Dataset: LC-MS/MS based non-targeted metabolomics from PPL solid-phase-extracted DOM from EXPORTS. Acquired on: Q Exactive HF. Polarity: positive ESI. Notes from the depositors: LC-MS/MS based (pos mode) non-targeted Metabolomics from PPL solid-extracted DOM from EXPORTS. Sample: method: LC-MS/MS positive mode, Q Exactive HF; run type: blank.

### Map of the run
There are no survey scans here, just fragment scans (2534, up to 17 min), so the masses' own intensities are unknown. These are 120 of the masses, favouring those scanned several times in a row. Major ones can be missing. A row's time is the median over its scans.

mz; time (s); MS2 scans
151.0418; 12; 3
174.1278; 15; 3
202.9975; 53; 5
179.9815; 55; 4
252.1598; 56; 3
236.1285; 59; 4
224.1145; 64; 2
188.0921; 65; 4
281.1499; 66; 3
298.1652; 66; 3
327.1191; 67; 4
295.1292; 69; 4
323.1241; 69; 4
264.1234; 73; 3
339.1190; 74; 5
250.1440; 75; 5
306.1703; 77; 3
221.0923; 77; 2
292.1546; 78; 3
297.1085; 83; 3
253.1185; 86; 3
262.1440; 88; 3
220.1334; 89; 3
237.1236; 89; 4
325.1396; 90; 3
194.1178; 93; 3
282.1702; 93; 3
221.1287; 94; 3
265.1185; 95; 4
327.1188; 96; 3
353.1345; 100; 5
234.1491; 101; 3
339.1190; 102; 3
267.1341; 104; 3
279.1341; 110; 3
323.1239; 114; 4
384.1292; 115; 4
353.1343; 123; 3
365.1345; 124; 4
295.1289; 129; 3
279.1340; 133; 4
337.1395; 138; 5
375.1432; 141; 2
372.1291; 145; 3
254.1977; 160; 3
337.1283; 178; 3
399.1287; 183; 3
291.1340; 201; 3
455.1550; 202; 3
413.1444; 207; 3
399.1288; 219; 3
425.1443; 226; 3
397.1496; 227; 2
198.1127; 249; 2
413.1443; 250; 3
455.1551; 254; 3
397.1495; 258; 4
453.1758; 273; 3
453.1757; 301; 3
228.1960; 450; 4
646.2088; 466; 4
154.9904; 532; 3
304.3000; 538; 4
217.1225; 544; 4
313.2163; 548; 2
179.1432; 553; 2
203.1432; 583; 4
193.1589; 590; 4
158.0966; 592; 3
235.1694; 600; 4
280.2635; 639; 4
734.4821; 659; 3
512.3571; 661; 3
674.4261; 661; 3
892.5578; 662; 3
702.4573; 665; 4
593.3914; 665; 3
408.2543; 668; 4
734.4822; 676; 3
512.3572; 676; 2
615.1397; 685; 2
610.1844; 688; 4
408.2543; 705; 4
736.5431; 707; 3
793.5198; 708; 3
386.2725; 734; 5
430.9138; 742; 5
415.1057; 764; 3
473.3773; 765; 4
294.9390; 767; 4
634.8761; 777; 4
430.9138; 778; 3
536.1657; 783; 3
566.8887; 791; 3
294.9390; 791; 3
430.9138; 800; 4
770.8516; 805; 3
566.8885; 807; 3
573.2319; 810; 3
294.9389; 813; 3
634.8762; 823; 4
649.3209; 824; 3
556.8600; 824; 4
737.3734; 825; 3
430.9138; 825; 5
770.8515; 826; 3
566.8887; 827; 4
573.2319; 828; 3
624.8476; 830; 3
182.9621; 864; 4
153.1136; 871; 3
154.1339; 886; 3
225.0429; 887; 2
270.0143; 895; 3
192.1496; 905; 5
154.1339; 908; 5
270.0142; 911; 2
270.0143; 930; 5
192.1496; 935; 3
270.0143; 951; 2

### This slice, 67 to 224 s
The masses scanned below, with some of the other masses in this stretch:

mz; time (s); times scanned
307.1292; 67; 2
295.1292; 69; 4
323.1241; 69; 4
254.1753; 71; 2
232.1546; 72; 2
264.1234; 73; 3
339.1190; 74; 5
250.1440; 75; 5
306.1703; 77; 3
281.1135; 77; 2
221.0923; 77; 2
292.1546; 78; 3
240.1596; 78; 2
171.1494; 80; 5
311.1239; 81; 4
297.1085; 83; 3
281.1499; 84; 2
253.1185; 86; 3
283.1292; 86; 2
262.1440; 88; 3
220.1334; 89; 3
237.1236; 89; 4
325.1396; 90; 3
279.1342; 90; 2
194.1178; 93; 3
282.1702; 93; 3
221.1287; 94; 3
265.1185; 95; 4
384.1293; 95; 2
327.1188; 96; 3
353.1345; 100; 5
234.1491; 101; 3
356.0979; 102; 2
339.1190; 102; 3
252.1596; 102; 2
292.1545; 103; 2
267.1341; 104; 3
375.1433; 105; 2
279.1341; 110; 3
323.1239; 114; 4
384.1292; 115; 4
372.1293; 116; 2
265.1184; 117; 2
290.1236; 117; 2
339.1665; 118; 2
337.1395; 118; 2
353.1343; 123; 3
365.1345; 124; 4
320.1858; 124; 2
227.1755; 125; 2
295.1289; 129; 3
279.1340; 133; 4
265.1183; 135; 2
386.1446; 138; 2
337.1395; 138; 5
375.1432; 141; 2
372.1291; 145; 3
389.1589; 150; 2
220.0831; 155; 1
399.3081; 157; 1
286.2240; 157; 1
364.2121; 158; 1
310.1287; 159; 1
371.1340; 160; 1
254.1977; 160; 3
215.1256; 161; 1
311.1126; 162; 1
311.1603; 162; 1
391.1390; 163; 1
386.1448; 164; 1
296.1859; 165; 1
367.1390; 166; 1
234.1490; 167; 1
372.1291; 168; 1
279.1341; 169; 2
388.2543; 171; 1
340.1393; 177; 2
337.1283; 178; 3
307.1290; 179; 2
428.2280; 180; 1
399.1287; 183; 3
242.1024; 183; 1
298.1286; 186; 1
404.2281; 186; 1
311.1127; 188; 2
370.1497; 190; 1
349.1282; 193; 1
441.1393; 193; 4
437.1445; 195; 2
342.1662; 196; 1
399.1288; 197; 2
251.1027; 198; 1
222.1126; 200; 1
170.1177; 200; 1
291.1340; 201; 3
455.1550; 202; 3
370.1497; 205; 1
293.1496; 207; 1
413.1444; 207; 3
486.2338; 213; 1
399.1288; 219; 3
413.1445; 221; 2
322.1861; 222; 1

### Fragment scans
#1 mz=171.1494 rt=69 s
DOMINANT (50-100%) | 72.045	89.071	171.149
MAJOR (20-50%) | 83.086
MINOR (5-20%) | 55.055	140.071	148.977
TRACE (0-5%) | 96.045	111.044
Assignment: C9H19N2O+; most likely C9H18N2O as [M+H]+. No structure assigned. (p = 0.89).
Assigned peaks:
  m/z 55.055 C4H7+
  m/z 72.045 C3H6NO+ loss of C6H13N
  m/z 83.086 C6H11+ loss of C3H8N2O
  m/z 89.071 C3H9N2O+ loss of C6H10
  m/z 171.149 C9H19N2O+ precursor
Chance of each structure for C9H18N2O [M+H]+:
  3-Cyclohexyl-1,1-dimethylurea, CN(C)C(=O)NC1CCCCC1 (14%)
  something else (86%)

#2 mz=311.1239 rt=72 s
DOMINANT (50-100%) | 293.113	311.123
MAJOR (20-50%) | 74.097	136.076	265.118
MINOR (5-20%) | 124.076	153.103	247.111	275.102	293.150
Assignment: C14H19N2O6+; most likely C14H18N2O6 as [M+H]+. No structure assigned. (p = 0.72).
Assigned peaks:
  m/z 74.097 C4H12N+
  m/z 124.076 C7H10NO+
  m/z 136.076 C8H10NO+
  m/z 153.103 C8H13N2O+
  m/z 265.118 C13H17N2O4+ loss of CH2O2
  m/z 311.123 C14H19N2O6+ precursor

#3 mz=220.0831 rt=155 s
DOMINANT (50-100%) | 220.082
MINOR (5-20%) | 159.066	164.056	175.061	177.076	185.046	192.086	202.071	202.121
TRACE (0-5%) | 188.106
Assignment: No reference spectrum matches. No confident formula. Mass differences fit H2O + NH3 to 185.046. Low-mass fragments fit 159.066 C7H11O4+.

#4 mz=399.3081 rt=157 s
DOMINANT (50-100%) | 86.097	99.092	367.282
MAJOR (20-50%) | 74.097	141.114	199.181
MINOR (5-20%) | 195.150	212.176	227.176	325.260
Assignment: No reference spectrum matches. Tentative formulas, best first: C19H39N6O3+ 0.17. Low-mass fragments fit 141.114 C6H13N4+, 99.092 C5H11N2+, 86.097 C5H12N+, 74.097 C4H12N+.

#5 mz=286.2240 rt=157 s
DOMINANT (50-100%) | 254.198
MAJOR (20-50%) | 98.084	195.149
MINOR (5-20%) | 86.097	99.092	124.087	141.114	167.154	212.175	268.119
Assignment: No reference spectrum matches. No confident formula. Mass differences fit CH4O to 254.198. Low-mass fragments fit 141.114 C6H13N4+, 124.087 C6H10N3+, 99.092 C5H11N2+, 86.097 C5H12N+.

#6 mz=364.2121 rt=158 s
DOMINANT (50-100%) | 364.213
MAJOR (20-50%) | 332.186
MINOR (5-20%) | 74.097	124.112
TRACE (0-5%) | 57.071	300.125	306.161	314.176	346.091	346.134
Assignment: Best ion formula, uncertain: C20H30NO5+. (p = 0.75).
Assigned peaks:
  m/z 57.071 C4H9+
  m/z 74.097 C4H12N+
  m/z 124.112 C8H14N+
  m/z 314.176 C19H24NO3+
  m/z 332.186 C19H26NO4+ loss of CH4O
  m/z 364.213 C20H30NO5+ precursor

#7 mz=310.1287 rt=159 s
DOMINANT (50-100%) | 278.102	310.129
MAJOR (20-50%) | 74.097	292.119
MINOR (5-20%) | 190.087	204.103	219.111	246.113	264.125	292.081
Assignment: C15H20NO6+; most likely C15H19NO6 as [M+H]+. No structure assigned. (p = 0.79).
Assigned peaks:
  m/z 74.097 C4H12N+
  m/z 190.087 C11H12NO2+
  m/z 204.103 C12H14NO2+
  m/z 246.113 C14H16NO3+ loss of CH2O2 + H2O
  m/z 264.125 C14H18NO4+ loss of CH2O2
  m/z 278.102 C14H16NO5+ loss of CH4O
  m/z 292.119 C15H18NO5+ loss of H2O
  m/z 310.129 C15H20NO6+ precursor

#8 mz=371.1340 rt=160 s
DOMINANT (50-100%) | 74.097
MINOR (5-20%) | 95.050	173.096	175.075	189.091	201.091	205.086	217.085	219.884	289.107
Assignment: Best ion formula, uncertain: C17H23O9+. (p = 0.83).
Assigned peaks:
  m/z 95.050 C6H7O+
  m/z 173.096 C12H13O+
  m/z 175.075 C11H11O2+
  m/z 189.091 C12H13O2+
  m/z 201.091 C13H13O2+
  m/z 205.086 C12H13O3+
  m/z 289.107 C16H17O5+

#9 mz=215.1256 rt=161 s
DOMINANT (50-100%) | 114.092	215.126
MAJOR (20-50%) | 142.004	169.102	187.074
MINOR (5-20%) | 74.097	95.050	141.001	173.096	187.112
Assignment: Composition C9H20NaO4+; not identified further. Another ion of the same compound would help confirm this. Much of the strong signal is not assigned to this ion.

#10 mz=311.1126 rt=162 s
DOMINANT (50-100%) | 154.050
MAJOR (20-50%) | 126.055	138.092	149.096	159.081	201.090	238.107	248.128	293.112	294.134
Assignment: C15H19O7+; most likely C15H18O7 as [M+H]+. No structure assigned.

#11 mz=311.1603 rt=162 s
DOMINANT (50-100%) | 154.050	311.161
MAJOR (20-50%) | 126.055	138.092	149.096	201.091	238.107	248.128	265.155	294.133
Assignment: Best ion formula, uncertain: C15H23N2O5+. (p = 0.87).
Assigned peaks:
  m/z 126.055 C6H8NO2+
  m/z 138.092 C8H12NO+
  m/z 149.096 C10H13O+
  m/z 154.050 C7H8NO3+
  m/z 201.091 C13H13O2+
  m/z 238.107 C12H16NO4+ loss of C3H7NO
  m/z 248.128 C14H18NO3+ loss of CH5NO2
  m/z 265.155 C14H21N2O3+ loss of CH2O2
  m/z 311.161 C15H23N2O5+ precursor

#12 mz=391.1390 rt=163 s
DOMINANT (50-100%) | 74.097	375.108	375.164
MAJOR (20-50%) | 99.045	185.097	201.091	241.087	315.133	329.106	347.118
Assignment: C20H23O8+; most likely C20H22O8 as [M+H]+. No structure assigned. (p = 0.74).
Assigned peaks:
  m/z 99.045 C5H7O2+
  m/z 185.097 C13H13O+
  m/z 201.091 C13H13O2+
  m/z 241.087 C15H13O3+
  m/z 375.108 C19H19O8+ loss of CH4
Chance of each structure for C20H22O8 [M+H]+:
  C=C1C(=O)OC2C=C(C)C3=CC(=O)C(C)(O3)C(O)C(OC(=O)C(=CC)CO)C12 (9%)
  C=C1C(=O)OC2C=C(CO)C3=CC(=O)C(C)(CC(OC(=O)C(=CC)CO)C12)O3 (4%)
  something else (87%)

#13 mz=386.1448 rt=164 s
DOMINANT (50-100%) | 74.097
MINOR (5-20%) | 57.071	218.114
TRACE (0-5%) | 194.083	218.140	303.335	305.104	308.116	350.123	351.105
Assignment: Best ion formula, uncertain: C17H24NO9+. Another ion of the same compound would help confirm this. (p = 0.88).
Assigned peaks:
  m/z 57.071 C4H9+
  m/z 194.083 C10H12NO3+
  m/z 218.140 C10H20NO4+
  m/z 305.104 C16H17O6+

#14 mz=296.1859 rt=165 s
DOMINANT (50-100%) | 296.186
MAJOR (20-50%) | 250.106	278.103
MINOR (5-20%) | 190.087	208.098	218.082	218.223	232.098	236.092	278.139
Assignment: Best ion formula, uncertain: C16H26NO4+.

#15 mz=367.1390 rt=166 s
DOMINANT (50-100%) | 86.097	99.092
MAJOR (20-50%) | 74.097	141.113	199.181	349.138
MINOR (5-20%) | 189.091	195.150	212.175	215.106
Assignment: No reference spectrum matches. No confident formula. Low-mass fragments fit 99.092 C5H11N2+, 86.097 C5H12N+, 74.097 C4H12N+.

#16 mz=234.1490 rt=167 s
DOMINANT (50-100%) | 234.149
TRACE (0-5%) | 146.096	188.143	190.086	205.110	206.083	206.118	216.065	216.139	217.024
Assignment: Composition C14H20NO2+; not identified further. This scan alone may not settle the call. (p = 0.95).
Assigned peaks:
  m/z 146.096 C10H12N+ loss of C4H8O2
  m/z 188.143 C13H18N+ loss of CH2O2
  m/z 205.110 C12H15NO2+•
  m/z 206.118 C12H16NO2+ loss of C2H4
  m/z 216.139 C14H18NO+ loss of H2O
  m/z 234.149 C14H20NO2+ precursor

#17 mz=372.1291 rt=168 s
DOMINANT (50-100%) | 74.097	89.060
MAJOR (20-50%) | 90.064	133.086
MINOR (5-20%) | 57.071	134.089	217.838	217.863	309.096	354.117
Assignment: Composition C16H22NO9+; not identified further. This scan alone may not settle the call. (p = 0.92).
Assigned peaks:
  m/z 57.071 C4H9+
  m/z 89.060 C4H9O2+
  m/z 133.086 C6H13O3+

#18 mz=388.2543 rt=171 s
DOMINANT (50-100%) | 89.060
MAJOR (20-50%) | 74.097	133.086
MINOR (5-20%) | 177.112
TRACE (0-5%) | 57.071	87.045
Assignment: Composition C16H38NO9+; not identified further. (p = 1.00). Class: Organooxygen compounds.
Assigned peaks:
  m/z 87.045 C4H7O2+
  m/z 89.060 C4H9O2+
  m/z 133.086 C6H13O3+
  m/z 177.112 C8H17O4+

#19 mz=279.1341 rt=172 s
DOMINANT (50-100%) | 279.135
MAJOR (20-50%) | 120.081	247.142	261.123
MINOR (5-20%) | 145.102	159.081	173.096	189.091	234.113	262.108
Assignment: Best ion formula, uncertain: C14H19N2O4+. (p = 0.82).
Assigned peaks:
  m/z 120.081 C8H10N+
  m/z 145.102 C11H13+
  m/z 159.081 C11H11O+
  m/z 173.096 C12H13O+
  m/z 189.091 C12H13O2+ loss of C2H6N2O2
  m/z 234.113 C13H16NO3+ loss of CH3NO
  m/z 262.108 C14H16NO4+ loss of NH3
  m/z 279.135 C14H19N2O4+ precursor

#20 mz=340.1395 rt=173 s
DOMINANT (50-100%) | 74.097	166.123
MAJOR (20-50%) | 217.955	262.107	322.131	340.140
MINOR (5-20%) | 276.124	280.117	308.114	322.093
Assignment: C16H22NO7+; most likely C16H21NO7 as [M+H]+. No structure assigned. (p = 0.84).
Assigned peaks:
  m/z 74.097 C4H12N+
  m/z 166.123 C10H16NO+
  m/z 262.107 C14H16NO4+ loss of C2H6O3
  m/z 276.124 C15H18NO4+ loss of CH2O2 + H2O
  m/z 308.114 C15H18NO6+ loss of CH4O
  m/z 340.140 C16H22NO7+ precursor

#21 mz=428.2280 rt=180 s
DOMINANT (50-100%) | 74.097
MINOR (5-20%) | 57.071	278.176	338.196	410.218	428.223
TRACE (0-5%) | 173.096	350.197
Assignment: Best ion formula, uncertain: C21H34NO8+. (p = 0.61).
Assigned peaks:
  m/z 57.071 C4H9+
  m/z 74.097 C4H12N+
  m/z 278.176 C16H24NO3+
  m/z 410.218 C21H32NO7+ loss of H2O

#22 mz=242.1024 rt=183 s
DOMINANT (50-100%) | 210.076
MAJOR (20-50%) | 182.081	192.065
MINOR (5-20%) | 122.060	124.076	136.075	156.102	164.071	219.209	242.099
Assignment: C11H16NO5+; most likely C11H15NO5 as [M+H]+. No structure assigned. (p = 0.86).
Assigned peaks:
  m/z 122.060 C7H8NO+
  m/z 124.076 C7H10NO+
  m/z 156.102 C8H14NO2+ loss of C3H2O3
  m/z 164.071 C9H10NO2+ loss of C2H6O3
  m/z 182.081 C9H12NO3+ loss of C2H4O2
  m/z 192.065 C10H10NO3+
  m/z 210.076 C10H12NO4+ loss of CH4O

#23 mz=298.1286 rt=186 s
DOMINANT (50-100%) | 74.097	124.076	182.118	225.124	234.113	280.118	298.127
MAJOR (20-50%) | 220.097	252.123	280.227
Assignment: Composition C14H20NO6+; not identified further. (p = 0.99).
Assigned peaks:
  m/z 74.097 C4H12N+
  m/z 124.076 C7H10NO+
  m/z 182.118 C10H16NO2+
  m/z 234.113 C13H16NO3+ loss of CH2O2 + H2O
  m/z 280.118 C14H18NO5+ loss of H2O
  m/z 298.127 C14H20NO6+ precursor

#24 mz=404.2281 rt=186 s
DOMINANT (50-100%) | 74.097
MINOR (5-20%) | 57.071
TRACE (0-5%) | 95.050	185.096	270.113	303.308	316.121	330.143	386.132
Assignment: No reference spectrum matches. No confident formula. Low-mass fragments fit 74.097 C4H12N+, 57.071 C4H9+.

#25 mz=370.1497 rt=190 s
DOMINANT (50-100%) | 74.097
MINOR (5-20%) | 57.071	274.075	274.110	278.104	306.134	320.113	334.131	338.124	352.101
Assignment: Composition C17H24NO8+; not identified further. (p = 0.95).
Assigned peaks:
  m/z 57.071 C4H9+
  m/z 278.104 C14H16NO5+ loss of C3H8O3
  m/z 306.134 C16H20NO5+ loss of CH2O2 + H2O
  m/z 320.113 C16H18NO6+
  m/z 338.124 C16H20NO7+ loss of CH4O

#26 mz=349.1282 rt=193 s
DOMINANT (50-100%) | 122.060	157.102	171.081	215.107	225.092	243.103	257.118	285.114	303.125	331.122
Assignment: C18H21O7+; most likely C18H20O7 as [M+H]+. No structure assigned. (p = 0.94).
Assigned peaks:
  m/z 157.102 C12H13+
  m/z 171.081 C12H11O+
  m/z 215.107 C14H15O2+
  m/z 225.092 C15H13O2+
  m/z 243.103 C15H15O3+
  m/z 257.118 C16H17O3+ loss of C2H4O4
  m/z 285.114 C17H17O4+ loss of CH2O2 + H2O
  m/z 303.125 C17H19O5+ loss of CH2O2

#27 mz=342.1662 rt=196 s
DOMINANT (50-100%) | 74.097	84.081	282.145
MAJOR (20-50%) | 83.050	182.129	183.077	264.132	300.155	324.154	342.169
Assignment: Best ion formula, uncertain: C15H24N3O6+. (p = 0.79).
Assigned peaks:
  m/z 74.097 C4H12N+
  m/z 83.050 C5H7O+
  m/z 84.081 C5H10N+
  m/z 182.129 C9H16N3O+
  m/z 183.077 C8H11N2O3+
  m/z 282.145 C13H20N3O4+ loss of C2H4O2
  m/z 342.169 C15H24N3O6+ precursor

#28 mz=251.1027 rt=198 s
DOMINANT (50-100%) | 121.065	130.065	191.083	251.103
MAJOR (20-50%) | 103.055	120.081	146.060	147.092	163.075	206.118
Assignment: Composition C12H15N2O4+; not identified further. (p = 0.99).
Assigned peaks:
  m/z 103.055 C8H7+
  m/z 120.081 C8H10N+
  m/z 121.065 C8H9O+
  m/z 130.065 C9H8N+
  m/z 146.060 C9H8NO+
  m/z 147.092 C9H11N2+
  m/z 163.075 C10H11O2+ loss of C2H4N2O2
  m/z 251.103 C12H15N2O4+ precursor

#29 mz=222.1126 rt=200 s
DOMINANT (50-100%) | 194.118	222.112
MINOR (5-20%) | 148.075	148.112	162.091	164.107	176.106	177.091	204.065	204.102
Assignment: Composition C12H16NO3+; not identified further. (p = 1.00).
Assigned peaks:
  m/z 148.075 C9H10NO+ loss of C3H6O2
  m/z 148.112 C10H14N+ loss of C2H2O3
  m/z 164.107 C10H14NO+ loss of C2H2O2
  m/z 177.091 C11H13O2+ loss of CH3NO
  m/z 194.118 C11H16NO2+ loss of CO
  m/z 204.102 C12H14NO2+ loss of H2O
  m/z 222.112 C12H16NO3+ precursor

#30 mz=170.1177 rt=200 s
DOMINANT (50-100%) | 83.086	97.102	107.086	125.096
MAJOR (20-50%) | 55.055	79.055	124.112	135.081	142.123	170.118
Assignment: Composition C9H16NO2+; not identified further. (p = 1.00).
Assigned peaks:
  m/z 55.055 C4H7+
  m/z 79.055 C6H7+ loss of C3H9NO2
  m/z 83.086 C6H11+ loss of C3H5NO2
  m/z 97.102 C7H13+ loss of C2H3NO2
  m/z 107.086 C8H11+ loss of CH5NO2
  m/z 124.112 C8H14N+ loss of CH2O2
  m/z 125.096 C8H13O+ loss of CH3NO
  m/z 135.081 C9H11O+ loss of H2O + NH3
  m/z 142.123 C8H16NO+ loss of CO
  m/z 170.118 C9H16NO2+ precursor

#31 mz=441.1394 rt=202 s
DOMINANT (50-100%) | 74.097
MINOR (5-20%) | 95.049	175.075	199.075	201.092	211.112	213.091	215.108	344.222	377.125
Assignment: Best ion formula, uncertain: C20H25O11+. Much of the strong signal is not assigned to this ion.

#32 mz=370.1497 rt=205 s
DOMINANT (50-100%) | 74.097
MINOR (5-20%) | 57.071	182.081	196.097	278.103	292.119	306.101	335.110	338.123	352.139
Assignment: Best ion formula, uncertain: C17H24NO8+. (p = 0.81).
Assigned peaks:
  m/z 57.071 C4H9+
  m/z 74.097 C4H12N+
  m/z 182.081 C9H12NO3+
  m/z 196.097 C10H14NO3+
  m/z 278.103 C14H16NO5+ loss of C3H8O3
  m/z 292.119 C15H18NO5+ loss of C2H6O3

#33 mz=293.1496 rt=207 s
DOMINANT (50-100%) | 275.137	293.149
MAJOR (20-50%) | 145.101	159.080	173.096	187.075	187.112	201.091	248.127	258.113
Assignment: Best ion formula, uncertain: C15H21N2O4+. (p = 0.58).
Assigned peaks:
  m/z 145.101 C11H13+
  m/z 159.080 C11H11O+
  m/z 173.096 C12H13O+
  m/z 187.075 C12H11O2+
  m/z 187.112 C13H15O+
  m/z 201.091 C13H13O2+ loss of C2H8N2O2
  m/z 258.113 C15H16NO3+ loss of H2O + NH3
  m/z 293.149 C15H21N2O4+ precursor

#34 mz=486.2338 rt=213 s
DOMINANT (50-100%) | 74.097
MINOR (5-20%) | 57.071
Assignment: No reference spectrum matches. Tentative formulas, best first: C23H36NO10+ 0.84. Low-mass fragments fit 74.097 C4H12N+, 57.071 C4H9+.

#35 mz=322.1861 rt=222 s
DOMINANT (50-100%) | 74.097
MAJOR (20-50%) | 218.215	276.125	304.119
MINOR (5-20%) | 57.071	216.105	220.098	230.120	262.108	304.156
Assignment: Best ion formula, uncertain: C14H28NO7+. Another ion of the same compound would help confirm this. (p = 0.88).
Assigned peaks:
  m/z 57.071 C4H9+
  m/z 74.097 C4H12N+
  m/z 220.098 C12H14NO3+

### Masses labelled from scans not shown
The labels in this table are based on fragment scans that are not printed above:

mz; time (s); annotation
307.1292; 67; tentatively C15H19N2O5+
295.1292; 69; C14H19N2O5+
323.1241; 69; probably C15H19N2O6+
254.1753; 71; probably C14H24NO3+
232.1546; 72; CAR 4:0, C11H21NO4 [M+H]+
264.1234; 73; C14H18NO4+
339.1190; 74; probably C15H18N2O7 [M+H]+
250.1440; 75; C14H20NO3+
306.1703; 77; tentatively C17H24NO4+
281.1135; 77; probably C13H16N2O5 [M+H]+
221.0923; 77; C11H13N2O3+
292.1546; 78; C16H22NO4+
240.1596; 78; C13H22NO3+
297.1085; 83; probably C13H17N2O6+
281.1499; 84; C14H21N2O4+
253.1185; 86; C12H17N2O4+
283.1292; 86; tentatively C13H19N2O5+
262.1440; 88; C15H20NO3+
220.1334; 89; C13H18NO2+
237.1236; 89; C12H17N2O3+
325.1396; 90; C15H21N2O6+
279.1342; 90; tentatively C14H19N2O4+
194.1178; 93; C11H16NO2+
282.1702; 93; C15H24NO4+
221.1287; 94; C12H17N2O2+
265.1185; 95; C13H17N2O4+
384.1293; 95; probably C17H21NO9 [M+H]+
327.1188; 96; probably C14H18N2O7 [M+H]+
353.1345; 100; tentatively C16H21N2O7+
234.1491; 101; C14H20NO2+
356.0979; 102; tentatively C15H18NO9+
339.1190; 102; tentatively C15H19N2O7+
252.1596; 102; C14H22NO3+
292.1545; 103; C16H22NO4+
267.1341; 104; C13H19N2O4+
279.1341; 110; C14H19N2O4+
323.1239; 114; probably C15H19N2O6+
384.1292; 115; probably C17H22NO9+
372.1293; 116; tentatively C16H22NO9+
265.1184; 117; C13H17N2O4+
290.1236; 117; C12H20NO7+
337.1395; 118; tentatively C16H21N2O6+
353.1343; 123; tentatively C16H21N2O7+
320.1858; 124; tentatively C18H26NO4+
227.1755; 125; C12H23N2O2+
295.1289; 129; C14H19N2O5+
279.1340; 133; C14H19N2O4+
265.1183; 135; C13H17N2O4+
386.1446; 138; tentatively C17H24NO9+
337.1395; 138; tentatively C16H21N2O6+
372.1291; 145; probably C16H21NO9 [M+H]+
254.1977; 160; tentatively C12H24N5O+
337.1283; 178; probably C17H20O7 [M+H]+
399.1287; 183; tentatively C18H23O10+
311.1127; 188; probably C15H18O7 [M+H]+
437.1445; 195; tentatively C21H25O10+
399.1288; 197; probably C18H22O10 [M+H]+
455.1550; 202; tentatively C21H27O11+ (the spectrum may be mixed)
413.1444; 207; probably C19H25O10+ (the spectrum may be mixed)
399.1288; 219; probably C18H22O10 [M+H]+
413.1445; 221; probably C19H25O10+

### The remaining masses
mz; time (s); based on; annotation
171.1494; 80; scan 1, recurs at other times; probably C9H18N2O [M+H]+ (perhaps background, or a peak's tail)
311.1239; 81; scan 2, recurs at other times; probably C14H18N2O6 [M+H]+ (perhaps background, or a peak's tail)
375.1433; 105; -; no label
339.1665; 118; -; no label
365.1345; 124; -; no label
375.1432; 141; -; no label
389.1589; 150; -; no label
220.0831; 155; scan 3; no label
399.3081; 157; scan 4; no label
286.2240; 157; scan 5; no label
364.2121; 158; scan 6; tentatively C20H30NO5+
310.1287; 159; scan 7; probably C15H19NO6 [M+H]+
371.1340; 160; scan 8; tentatively C17H23O9+
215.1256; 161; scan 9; probably C9H20NaO4+ (the spectrum may be mixed)
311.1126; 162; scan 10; probably C15H18O7 [M+H]+
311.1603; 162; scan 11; tentatively C15H23N2O5+
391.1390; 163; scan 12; probably C20H22O8 [M+H]+
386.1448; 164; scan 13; tentatively C17H24NO9+
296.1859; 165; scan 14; tentatively C16H26NO4+
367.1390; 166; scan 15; no label
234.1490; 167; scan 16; probably C14H20NO2+
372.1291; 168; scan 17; probably C16H22NO9+
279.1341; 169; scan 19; tentatively C14H19N2O4+
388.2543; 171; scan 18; C16H38NO9+
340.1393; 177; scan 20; probably C16H21NO7 [M+H]+
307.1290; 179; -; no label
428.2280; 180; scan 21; tentatively C21H34NO8+
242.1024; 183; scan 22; probably C11H15NO5 [M+H]+
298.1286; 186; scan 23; C14H20NO6+
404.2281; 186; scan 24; no label
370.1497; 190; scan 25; C17H24NO8+
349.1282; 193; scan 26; probably C18H20O7 [M+H]+
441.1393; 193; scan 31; tentatively C20H25O11+ (the spectrum may be mixed)
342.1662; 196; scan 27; tentatively C15H24N3O6+
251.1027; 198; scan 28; C12H15N2O4+
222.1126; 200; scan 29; C12H16NO3+
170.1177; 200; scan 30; C9H16NO2+
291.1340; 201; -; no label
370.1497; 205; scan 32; tentatively C17H24NO8+
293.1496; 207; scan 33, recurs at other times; tentatively C15H21N2O4+ (perhaps background, or a peak's tail)
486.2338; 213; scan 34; no label
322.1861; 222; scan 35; tentatively C14H28NO7+